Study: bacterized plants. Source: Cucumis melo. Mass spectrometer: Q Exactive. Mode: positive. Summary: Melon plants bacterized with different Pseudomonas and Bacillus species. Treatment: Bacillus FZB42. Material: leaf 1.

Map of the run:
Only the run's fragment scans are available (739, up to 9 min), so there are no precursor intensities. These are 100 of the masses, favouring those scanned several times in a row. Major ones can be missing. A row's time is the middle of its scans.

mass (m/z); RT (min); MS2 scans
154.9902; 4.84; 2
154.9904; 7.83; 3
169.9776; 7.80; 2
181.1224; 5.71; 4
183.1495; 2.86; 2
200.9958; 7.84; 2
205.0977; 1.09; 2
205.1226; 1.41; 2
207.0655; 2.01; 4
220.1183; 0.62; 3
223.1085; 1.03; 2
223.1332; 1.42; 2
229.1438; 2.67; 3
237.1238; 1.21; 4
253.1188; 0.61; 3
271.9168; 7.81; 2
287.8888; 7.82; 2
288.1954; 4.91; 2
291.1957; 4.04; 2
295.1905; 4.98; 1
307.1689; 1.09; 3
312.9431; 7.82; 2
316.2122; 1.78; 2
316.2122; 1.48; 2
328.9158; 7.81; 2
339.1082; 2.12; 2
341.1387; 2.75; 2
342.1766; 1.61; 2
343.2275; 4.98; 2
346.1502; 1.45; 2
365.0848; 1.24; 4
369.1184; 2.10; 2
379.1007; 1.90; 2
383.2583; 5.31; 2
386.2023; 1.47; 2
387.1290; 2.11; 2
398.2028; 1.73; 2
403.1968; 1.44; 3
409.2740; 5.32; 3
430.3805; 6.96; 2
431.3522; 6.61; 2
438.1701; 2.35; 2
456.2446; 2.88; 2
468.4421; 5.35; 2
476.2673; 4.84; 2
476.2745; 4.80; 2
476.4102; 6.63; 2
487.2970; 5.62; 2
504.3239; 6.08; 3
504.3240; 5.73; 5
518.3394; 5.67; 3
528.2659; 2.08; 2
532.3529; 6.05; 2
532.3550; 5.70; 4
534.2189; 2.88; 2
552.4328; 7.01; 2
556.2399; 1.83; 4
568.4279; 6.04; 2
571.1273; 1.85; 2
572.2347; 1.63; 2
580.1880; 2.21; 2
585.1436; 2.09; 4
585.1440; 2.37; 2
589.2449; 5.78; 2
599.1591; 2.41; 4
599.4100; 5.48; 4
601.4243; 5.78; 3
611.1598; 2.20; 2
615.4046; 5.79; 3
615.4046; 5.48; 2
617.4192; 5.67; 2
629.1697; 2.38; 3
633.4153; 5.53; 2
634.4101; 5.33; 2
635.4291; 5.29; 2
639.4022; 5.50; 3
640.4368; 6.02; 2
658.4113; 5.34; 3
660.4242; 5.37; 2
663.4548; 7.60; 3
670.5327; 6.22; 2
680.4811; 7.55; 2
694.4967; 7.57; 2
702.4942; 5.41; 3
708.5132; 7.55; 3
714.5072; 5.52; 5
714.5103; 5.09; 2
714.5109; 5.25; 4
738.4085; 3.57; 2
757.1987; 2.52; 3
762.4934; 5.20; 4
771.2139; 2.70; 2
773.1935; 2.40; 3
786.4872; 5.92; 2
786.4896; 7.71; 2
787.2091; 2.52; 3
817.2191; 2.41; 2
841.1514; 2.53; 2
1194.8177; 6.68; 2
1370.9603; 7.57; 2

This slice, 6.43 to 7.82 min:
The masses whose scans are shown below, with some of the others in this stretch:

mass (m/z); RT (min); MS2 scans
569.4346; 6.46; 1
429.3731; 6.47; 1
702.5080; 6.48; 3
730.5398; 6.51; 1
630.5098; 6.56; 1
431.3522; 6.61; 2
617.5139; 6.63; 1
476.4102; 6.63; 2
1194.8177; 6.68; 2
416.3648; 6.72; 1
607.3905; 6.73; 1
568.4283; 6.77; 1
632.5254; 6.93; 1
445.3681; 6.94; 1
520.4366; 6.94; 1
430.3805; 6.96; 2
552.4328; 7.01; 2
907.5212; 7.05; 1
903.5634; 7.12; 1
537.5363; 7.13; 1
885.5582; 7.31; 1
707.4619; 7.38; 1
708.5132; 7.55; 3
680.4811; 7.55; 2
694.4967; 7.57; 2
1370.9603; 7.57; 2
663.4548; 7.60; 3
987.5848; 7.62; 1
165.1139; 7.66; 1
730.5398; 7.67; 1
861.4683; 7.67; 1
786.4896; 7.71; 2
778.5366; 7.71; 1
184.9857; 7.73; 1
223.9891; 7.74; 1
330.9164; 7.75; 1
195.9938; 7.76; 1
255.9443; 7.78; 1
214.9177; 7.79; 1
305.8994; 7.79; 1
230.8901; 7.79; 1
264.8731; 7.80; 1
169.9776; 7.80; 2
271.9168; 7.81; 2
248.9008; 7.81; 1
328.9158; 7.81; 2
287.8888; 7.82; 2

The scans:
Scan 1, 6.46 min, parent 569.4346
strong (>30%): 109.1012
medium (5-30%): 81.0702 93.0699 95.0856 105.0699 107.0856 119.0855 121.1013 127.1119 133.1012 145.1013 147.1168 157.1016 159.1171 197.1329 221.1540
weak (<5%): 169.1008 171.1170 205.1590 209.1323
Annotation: Ion formula C40H57O2+; adduct and structure open. Confidence 1.00. Class: Prenol lipids.
Peak formulas, by exact mass: 221.1540 = C14H21O2+; 197.1329 = C15H17+; 171.1170 = C13H15+; 159.1171 = C12H15+; 157.1016 = C12H13+; 147.1168 = C11H15+; 145.1013 = C11H13+; 133.1012 = C10H13+; 127.1119 = C8H15O+; 121.1013 = C9H13+; 119.0855 = C9H11+; 109.1012 = C8H13+; 107.0856 = C8H11+; 105.0699 = C8H9+; 95.0856 = C7H11+; 93.0699 = C7H9+; 81.0702 = C6H9+

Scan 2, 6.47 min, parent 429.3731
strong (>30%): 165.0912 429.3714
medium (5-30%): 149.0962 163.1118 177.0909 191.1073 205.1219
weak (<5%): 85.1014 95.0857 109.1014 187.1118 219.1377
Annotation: Ion formula C29H49O2+; adduct and structure open. Confidence 0.99. Class: Prenol lipids.
Peak formulas, by exact mass: 429.3714 = C29H49O2+ precursor; 205.1219 = C13H17O2+; 191.1073 = C12H15O2+; 177.0909 = C11H13O2+; 165.0912 = C10H13O2+; 163.1118 = C11H15O+; 149.0962 = C10H13O+

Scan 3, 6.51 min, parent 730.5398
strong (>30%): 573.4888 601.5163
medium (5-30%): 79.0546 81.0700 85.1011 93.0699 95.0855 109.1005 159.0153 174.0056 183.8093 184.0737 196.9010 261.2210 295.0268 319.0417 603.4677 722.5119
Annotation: Ion formula C40H77NO8P+; adduct and structure open. Confidence 0.91. Class: Glycerophospholipids.
Peak formulas, by exact mass: 573.4888 = C37H65O4+; 261.2210 = C18H29O+; 184.0737 = C5H15NO4P+; 109.1005 = C8H13+; 95.0855 = C7H11+; 93.0699 = C7H9+; 85.1011 = C6H13+; 81.0700 = C6H9+; 79.0546 = C6H7+

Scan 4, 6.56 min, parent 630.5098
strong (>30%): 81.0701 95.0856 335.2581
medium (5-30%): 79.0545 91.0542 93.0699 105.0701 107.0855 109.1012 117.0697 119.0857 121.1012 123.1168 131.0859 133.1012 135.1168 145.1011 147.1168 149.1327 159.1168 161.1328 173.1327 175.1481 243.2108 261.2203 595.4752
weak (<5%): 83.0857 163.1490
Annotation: DG 18:3_18:3, C39H64O5, [M+NH4]+; diacylglycerol by its class-specific fragments.
Peak formulas, by exact mass: 335.2581 = C21H35O3+; 243.2108 = C18H27+; 175.1481 = C13H19+; 173.1327 = C13H17+; 163.1490 = C12H19+; 161.1328 = C12H17+; 159.1168 = C12H15+; 149.1327 = C11H17+; 147.1168 = C11H15+; 145.1011 = C11H13+; 135.1168 = C10H15+; 133.1012 = C10H13+; 131.0859 = C10H11+; 123.1168 = C9H15+; 121.1012 = C9H13+; 119.0857 = C9H11+; 117.0697 = C9H9+; 109.1012 = C8H13+; 107.0855 = C8H11+; 105.0701 = C8H9+; 95.0856 = C7H11+; 93.0699 = C7H9+; 91.0542 = C7H7+; 81.0701 = C6H9+; 79.0545 = C6H7+

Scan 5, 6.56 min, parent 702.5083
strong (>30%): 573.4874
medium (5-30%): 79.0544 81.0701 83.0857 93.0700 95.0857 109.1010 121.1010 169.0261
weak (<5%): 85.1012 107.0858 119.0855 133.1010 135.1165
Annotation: Ion formula C38H73NO8P+; adduct and structure open. Confidence 0.99. Class: Glycerophospholipids.
Peak formulas, by exact mass: 573.4874 = C37H65O4+; 169.0261 = C4H10O5P+; 121.1010 = C9H13+; 109.1010 = C8H13+; 95.0857 = C7H11+; 93.0700 = C7H9+; 83.0857 = C6H11+; 81.0701 = C6H9+; 79.0544 = C6H7+

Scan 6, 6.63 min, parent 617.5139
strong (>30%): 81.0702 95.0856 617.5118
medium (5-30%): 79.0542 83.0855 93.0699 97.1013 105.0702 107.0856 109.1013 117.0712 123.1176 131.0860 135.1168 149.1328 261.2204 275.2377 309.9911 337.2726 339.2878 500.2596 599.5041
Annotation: Tentative composition C39H69O5+. Confidence 0.70.
Peak formulas, by exact mass: 617.5118 = C39H69O5+ precursor; 599.5041 = C39H67O4+ loss of H2O; 275.2377 = C19H31O+; 149.1328 = C11H17+; 135.1168 = C10H15+; 131.0860 = C10H11+; 123.1176 = C9H15+; 109.1013 = C8H13+; 107.0856 = C8H11+; 105.0702 = C8H9+; 97.1013 = C7H13+; 95.0856 = C7H11+; 93.0699 = C7H9+; 83.0855 = C6H11+; 81.0702 = C6H9+; 79.0542 = C6H7+

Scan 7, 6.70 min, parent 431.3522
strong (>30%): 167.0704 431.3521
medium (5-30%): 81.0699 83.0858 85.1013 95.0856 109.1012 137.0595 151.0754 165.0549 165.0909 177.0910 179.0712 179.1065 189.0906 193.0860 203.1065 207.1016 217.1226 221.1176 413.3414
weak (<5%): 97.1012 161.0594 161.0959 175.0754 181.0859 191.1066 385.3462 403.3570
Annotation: Ion formula C28H47O3+; adduct and structure open. Confidence 0.99.
Peak formulas, by exact mass: 431.3521 = C28H47O3+ precursor; 413.3414 = C28H45O2+ loss of H2O; 221.1176 = C13H17O3+; 217.1226 = C14H17O2+; 207.1016 = C12H15O3+; 203.1065 = C13H15O2+; 193.0860 = C11H13O3+; 191.1066 = C12H15O2+; 189.0906 = C12H13O2+; 181.0859 = C10H13O3+; 179.1065 = C11H15O2+; 179.0712 = C10H11O3+; 177.0910 = C11H13O2+; 175.0754 = C11H11O2+; 167.0704 = C9H11O3+; 165.0909 = C10H13O2+; 165.0549 = C9H9O3+; 151.0754 = C9H11O2+; 137.0595 = C8H9O2+; 109.1012 = C8H13+; 97.1012 = C7H13+; 95.0856 = C7H11+; 85.1013 = C6H13+; 83.0858 = C6H11+; 81.0699 = C6H9+

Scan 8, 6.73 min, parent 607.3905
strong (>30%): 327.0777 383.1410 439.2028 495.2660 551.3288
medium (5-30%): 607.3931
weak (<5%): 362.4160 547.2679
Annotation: C38H56O4P+; most likely C38H55O4P as [M+H]+. No structure assigned. Confidence 0.96.
Peak formulas, by exact mass: 607.3931 = C38H56O4P+ precursor; 551.3288 = C34H48O4P+ loss of C4H8; 495.2660 = C30H40O4P+; 439.2028 = C26H32O4P+; 383.1410 = C22H24O4P+; 327.0777 = C18H16O4P+
Ranked candidates for C38H55O4P [M+H]+: CC(C)(C)c1ccc(OP(=O)(Oc2ccc(C(C)(C)C)cc2C(C)(C)C)Oc2ccc(C(C)(C)C)cc2C(C)(C)C)cc1 (in silico): 15%; (2-tert-butylphenyl) bis(2,4-ditert-butylphenyl) phosphate, CC(C)(C)c1ccc(OP(=O)(Oc2ccccc2C(C)(C)C)Oc2ccc(C(C)(C)C)cc2C(C)(C)C)c(C(C)(C)C)c1: 14%; not listed: 71%

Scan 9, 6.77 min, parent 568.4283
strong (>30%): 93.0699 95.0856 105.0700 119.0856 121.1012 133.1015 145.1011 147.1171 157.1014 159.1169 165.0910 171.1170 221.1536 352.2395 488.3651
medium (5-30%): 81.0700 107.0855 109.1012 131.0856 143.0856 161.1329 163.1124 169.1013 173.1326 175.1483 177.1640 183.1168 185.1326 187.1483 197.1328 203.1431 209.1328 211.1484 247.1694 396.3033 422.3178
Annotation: Tentative composition C36H59NO2P+. Another ion of the same compound would help confirm this.

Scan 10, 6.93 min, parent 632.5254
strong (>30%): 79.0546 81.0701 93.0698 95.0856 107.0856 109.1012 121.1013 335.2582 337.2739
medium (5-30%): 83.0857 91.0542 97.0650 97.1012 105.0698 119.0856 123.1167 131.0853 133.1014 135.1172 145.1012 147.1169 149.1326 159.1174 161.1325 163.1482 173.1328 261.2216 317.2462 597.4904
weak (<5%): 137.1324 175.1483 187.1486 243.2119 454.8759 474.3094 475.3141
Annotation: Lipid: DG 18:2_18:3 (C39H66O5, [M+NH4]+).
Peak formulas, by exact mass: 597.4904 = C39H65O4+ loss of H2O + NH3; 337.2739 = C21H37O3+; 335.2582 = C21H35O3+; 261.2216 = C18H29O+; 243.2119 = C18H27+; 187.1486 = C14H19+; 175.1483 = C13H19+; 173.1328 = C13H17+; 163.1482 = C12H19+; 161.1325 = C12H17+; 159.1174 = C12H15+; 149.1326 = C11H17+; 147.1169 = C11H15+; 145.1012 = C11H13+; 137.1324 = C10H17+; 135.1172 = C10H15+; 133.1014 = C10H13+; 131.0853 = C10H11+; 123.1167 = C9H15+; 121.1013 = C9H13+; 119.0856 = C9H11+; 109.1012 = C8H13+; 107.0856 = C8H11+; 105.0698 = C8H9+; 97.1012 = C7H13+; 97.0650 = C6H9O+; 95.0856 = C7H11+; 93.0698 = C7H9+; 91.0542 = C7H7+; 83.0857 = C6H11+; 81.0701 = C6H9+; 79.0546 = C6H7+

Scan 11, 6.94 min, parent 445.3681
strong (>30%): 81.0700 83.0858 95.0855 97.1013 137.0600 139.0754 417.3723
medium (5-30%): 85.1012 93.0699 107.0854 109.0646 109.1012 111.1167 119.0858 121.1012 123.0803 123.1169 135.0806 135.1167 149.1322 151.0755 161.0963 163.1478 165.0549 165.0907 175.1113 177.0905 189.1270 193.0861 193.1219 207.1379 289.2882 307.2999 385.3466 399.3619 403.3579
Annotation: Ion formula C29H49O3+; adduct and structure open. Confidence 0.98.
Peak formulas, by exact mass: 417.3723 = C28H49O2+ loss of CO; 403.3579 = C27H47O2+ loss of C2H2O; 399.3619 = C28H47O+ loss of CH2O2; 385.3466 = C27H45O+ loss of C2H4O2; 307.2999 = C21H39O+; 289.2882 = C21H37+; 207.1379 = C13H19O2+; 193.1219 = C12H17O2+; 193.0861 = C11H13O3+; 189.1270 = C13H17O+; 177.0905 = C11H13O2+; 175.1113 = C12H15O+; 165.0907 = C10H13O2+; 165.0549 = C9H9O3+; 163.1478 = C12H19+; 161.0963 = C11H13O+; 151.0755 = C9H11O2+; 149.1322 = C11H17+; 139.0754 = C8H11O2+; 137.0600 = C8H9O2+; 135.1167 = C10H15+; 135.0806 = C9H11O+; 123.1169 = C9H15+; 123.0803 = C8H11O+; 121.1012 = C9H13+; 119.0858 = C9H11+; 111.1167 = C8H15+; 109.1012 = C8H13+; 109.0646 = C7H9O+; 107.0854 = C8H11+; 97.1013 = C7H13+; 95.0855 = C7H11+; 93.0699 = C7H9+; 85.1012 = C6H13+; 83.0858 = C6H11+; 81.0700 = C6H9+

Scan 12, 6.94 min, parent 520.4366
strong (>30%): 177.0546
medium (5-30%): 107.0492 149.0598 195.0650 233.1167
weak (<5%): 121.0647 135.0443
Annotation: C32H58NO4+; most likely C32H54O4 as [M+NH4]+. No structure assigned. Confidence 0.93.
Peak formulas, by exact mass: 233.1167 = C14H17O3+; 195.0650 = C10H11O4+; 177.0546 = C10H9O3+; 149.0598 = C9H9O2+; 121.0647 = C8H9O+; 107.0492 = C7H7O+

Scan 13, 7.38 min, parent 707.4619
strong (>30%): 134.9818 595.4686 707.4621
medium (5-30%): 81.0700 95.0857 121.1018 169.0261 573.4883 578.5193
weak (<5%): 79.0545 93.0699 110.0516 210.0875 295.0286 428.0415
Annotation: C38H69NaO8P+; most likely C38H69O8P as [M+Na]+. No structure assigned. Confidence 0.93. Class: Glycerophospholipids.
Peak formulas, by exact mass: 707.4621 = C38H69NaO8P+ precursor; 573.4883 = C37H65O4+; 134.9818 = CH5NaO4P+; 121.1018 = C9H13+; 95.0857 = C7H11+; 81.0700 = C6H9+; 79.0545 = C6H7+

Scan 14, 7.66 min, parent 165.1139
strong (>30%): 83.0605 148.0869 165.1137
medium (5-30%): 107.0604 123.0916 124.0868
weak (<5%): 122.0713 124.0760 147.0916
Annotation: Ion formula C8H13N4+; adduct and structure open. Confidence 1.00.
Peak formulas, by exact mass: 165.1137 = C8H13N4+ precursor; 148.0869 = C8H10N3+ loss of NH3; 124.0868 = C6H10N3+ loss of C2H3N; 123.0916 = C7H11N2+ loss of CH2N2; 107.0604 = C6H7N2+ loss of C2H6N2; 83.0605 = C4H7N2+ loss of C4H6N2

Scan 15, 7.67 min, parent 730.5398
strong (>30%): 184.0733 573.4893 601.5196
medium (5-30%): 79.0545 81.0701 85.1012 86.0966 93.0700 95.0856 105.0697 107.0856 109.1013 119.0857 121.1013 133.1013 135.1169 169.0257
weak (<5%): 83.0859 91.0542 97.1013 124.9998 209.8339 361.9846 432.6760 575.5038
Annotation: Ion formula C40H77NO8P+; adduct and structure open. Confidence 0.95. Class: Glycerophospholipids.
Peak formulas, by exact mass: 601.5196 = C39H69O4+; 575.5038 = C37H67O4+; 573.4893 = C37H65O4+; 184.0733 = C5H15NO4P+; 169.0257 = C4H10O5P+; 135.1169 = C10H15+; 133.1013 = C10H13+; 124.9998 = C2H6O4P+; 121.1013 = C9H13+; 119.0857 = C9H11+; 109.1013 = C8H13+; 107.0856 = C8H11+; 105.0697 = C8H9+; 95.0856 = C7H11+; 93.0700 = C7H9+; 91.0542 = C7H7+; 86.0966 = C5H12N+; 85.1012 = C6H13+; 83.0859 = C6H11+; 81.0701 = C6H9+; 79.0545 = C6H7+

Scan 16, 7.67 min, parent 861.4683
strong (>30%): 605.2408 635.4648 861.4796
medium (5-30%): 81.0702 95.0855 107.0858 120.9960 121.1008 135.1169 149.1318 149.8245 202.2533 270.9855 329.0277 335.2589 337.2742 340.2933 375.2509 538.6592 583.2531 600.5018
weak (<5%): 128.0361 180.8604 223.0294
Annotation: Low-mass fragments fit 135.1169 C10H15+, 121.1008 C9H13+, 107.0858 C8H11+, 95.0855 C7H11+, 81.0702 C6H9+.

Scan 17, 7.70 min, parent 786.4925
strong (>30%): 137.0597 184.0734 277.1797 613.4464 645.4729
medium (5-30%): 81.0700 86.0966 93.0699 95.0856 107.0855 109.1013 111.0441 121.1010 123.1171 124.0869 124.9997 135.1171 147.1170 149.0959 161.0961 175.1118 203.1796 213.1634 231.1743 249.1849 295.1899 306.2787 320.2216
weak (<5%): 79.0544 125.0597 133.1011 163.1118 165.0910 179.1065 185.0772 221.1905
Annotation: Neutral losses: C2H8NO4P to 645.4729. Low-mass fragments fit 149.0959 C10H13O+, 147.1170 C11H15+, 135.1171 C10H15+, 124.0869 C6H10N3+, 123.1171 C9H15+, 121.1010 C9H13+, 111.0441 C6H7O2+, 109.1013 C8H13+, 107.0855 C8H11+, 95.0856 C7H11+, 93.0699 C7H9+, 86.0966 C5H12N+, 81.0700 C6H9+.

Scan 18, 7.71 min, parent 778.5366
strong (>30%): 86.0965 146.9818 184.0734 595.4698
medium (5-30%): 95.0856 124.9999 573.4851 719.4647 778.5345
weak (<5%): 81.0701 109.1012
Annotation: Ion formula C42H78NNaO8P+; adduct and structure open. Confidence 0.97. Class: Glycerophospholipids.
Peak formulas, by exact mass: 778.5345 = C42H78NNaO8P+ precursor; 719.4647 = C39H69NaO8P+ loss of C3H9N; 573.4851 = C35H66NaO4+; 146.9818 = C2H5NaO4P+; 109.1012 = C8H13+; 95.0856 = C7H11+; 86.0965 = C5H12N+; 81.0701 = C6H9+

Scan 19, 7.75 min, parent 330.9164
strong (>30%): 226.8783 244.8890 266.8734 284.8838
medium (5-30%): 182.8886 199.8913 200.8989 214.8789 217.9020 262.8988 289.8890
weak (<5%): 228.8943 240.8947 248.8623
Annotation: Reads as inorganic or metal-containing ion. Confidence 0.80.

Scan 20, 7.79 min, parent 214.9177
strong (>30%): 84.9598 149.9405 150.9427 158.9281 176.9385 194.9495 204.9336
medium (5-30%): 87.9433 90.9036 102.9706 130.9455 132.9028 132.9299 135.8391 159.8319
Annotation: Reads as inorganic or metal-containing ion. Confidence 0.80.

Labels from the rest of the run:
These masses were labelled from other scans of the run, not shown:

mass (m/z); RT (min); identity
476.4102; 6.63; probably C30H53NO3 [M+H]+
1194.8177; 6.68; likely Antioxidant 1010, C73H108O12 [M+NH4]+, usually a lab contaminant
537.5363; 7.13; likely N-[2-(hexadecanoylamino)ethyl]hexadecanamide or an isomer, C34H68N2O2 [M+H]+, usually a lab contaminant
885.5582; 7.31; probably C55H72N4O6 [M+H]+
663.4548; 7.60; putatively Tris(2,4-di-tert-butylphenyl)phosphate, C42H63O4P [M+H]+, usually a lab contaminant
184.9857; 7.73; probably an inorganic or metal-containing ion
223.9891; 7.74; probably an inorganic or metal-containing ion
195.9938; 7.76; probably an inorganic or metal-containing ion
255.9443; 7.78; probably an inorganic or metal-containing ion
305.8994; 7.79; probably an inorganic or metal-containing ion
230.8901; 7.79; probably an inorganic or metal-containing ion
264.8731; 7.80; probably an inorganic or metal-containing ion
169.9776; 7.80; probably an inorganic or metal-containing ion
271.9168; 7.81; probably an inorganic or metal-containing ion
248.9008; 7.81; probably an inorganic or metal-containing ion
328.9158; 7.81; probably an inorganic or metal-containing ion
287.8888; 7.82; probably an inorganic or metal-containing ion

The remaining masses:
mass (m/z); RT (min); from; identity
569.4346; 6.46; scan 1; C40H57O2+
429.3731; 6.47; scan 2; C29H49O2+
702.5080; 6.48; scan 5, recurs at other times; C38H73NO8P+ (perhaps background, or a peak's tail)
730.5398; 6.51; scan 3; C40H77NO8P+
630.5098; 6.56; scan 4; DG 18:3_18:3, C39H64O5 [M+NH4]+
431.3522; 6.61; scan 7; C28H47O3+
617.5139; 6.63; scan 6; tentatively C39H69O5+
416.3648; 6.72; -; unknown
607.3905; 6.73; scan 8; probably C38H55O4P [M+H]+
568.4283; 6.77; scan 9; tentatively C36H59NO2P+
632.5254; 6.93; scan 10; DG 18:2_18:3, C39H66O5 [M+NH4]+
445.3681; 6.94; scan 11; C29H49O3+
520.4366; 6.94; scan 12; probably C32H54O4 [M+NH4]+
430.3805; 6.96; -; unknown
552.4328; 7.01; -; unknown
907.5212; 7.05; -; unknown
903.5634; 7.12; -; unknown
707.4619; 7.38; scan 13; probably C38H69O8P [M+Na]+
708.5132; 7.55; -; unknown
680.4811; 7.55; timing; probably [M+NH4]+ of the molecule that gives 663.4548 (putatively Tris(2,4-di-tert-butylphenyl)phosphate), usually a lab contaminant
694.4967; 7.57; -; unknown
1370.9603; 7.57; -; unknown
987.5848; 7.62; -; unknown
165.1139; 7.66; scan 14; C8H13N4+
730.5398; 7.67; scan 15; C40H77NO8P+
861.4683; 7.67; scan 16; unknown
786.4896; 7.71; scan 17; unknown
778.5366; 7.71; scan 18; C42H78NNaO8P+
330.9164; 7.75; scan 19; probably an inorganic or metal-containing ion
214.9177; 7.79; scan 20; probably an inorganic or metal-containing ion

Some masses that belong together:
- At 7.60 min, 2 masses probably come from one molecule, putatively Tris(2,4-di-tert-butylphenyl)phosphate (C42H63O4P), usually a lab contaminant: 663.4548 [M+H]+ and 680.4811 [M+NH4]+.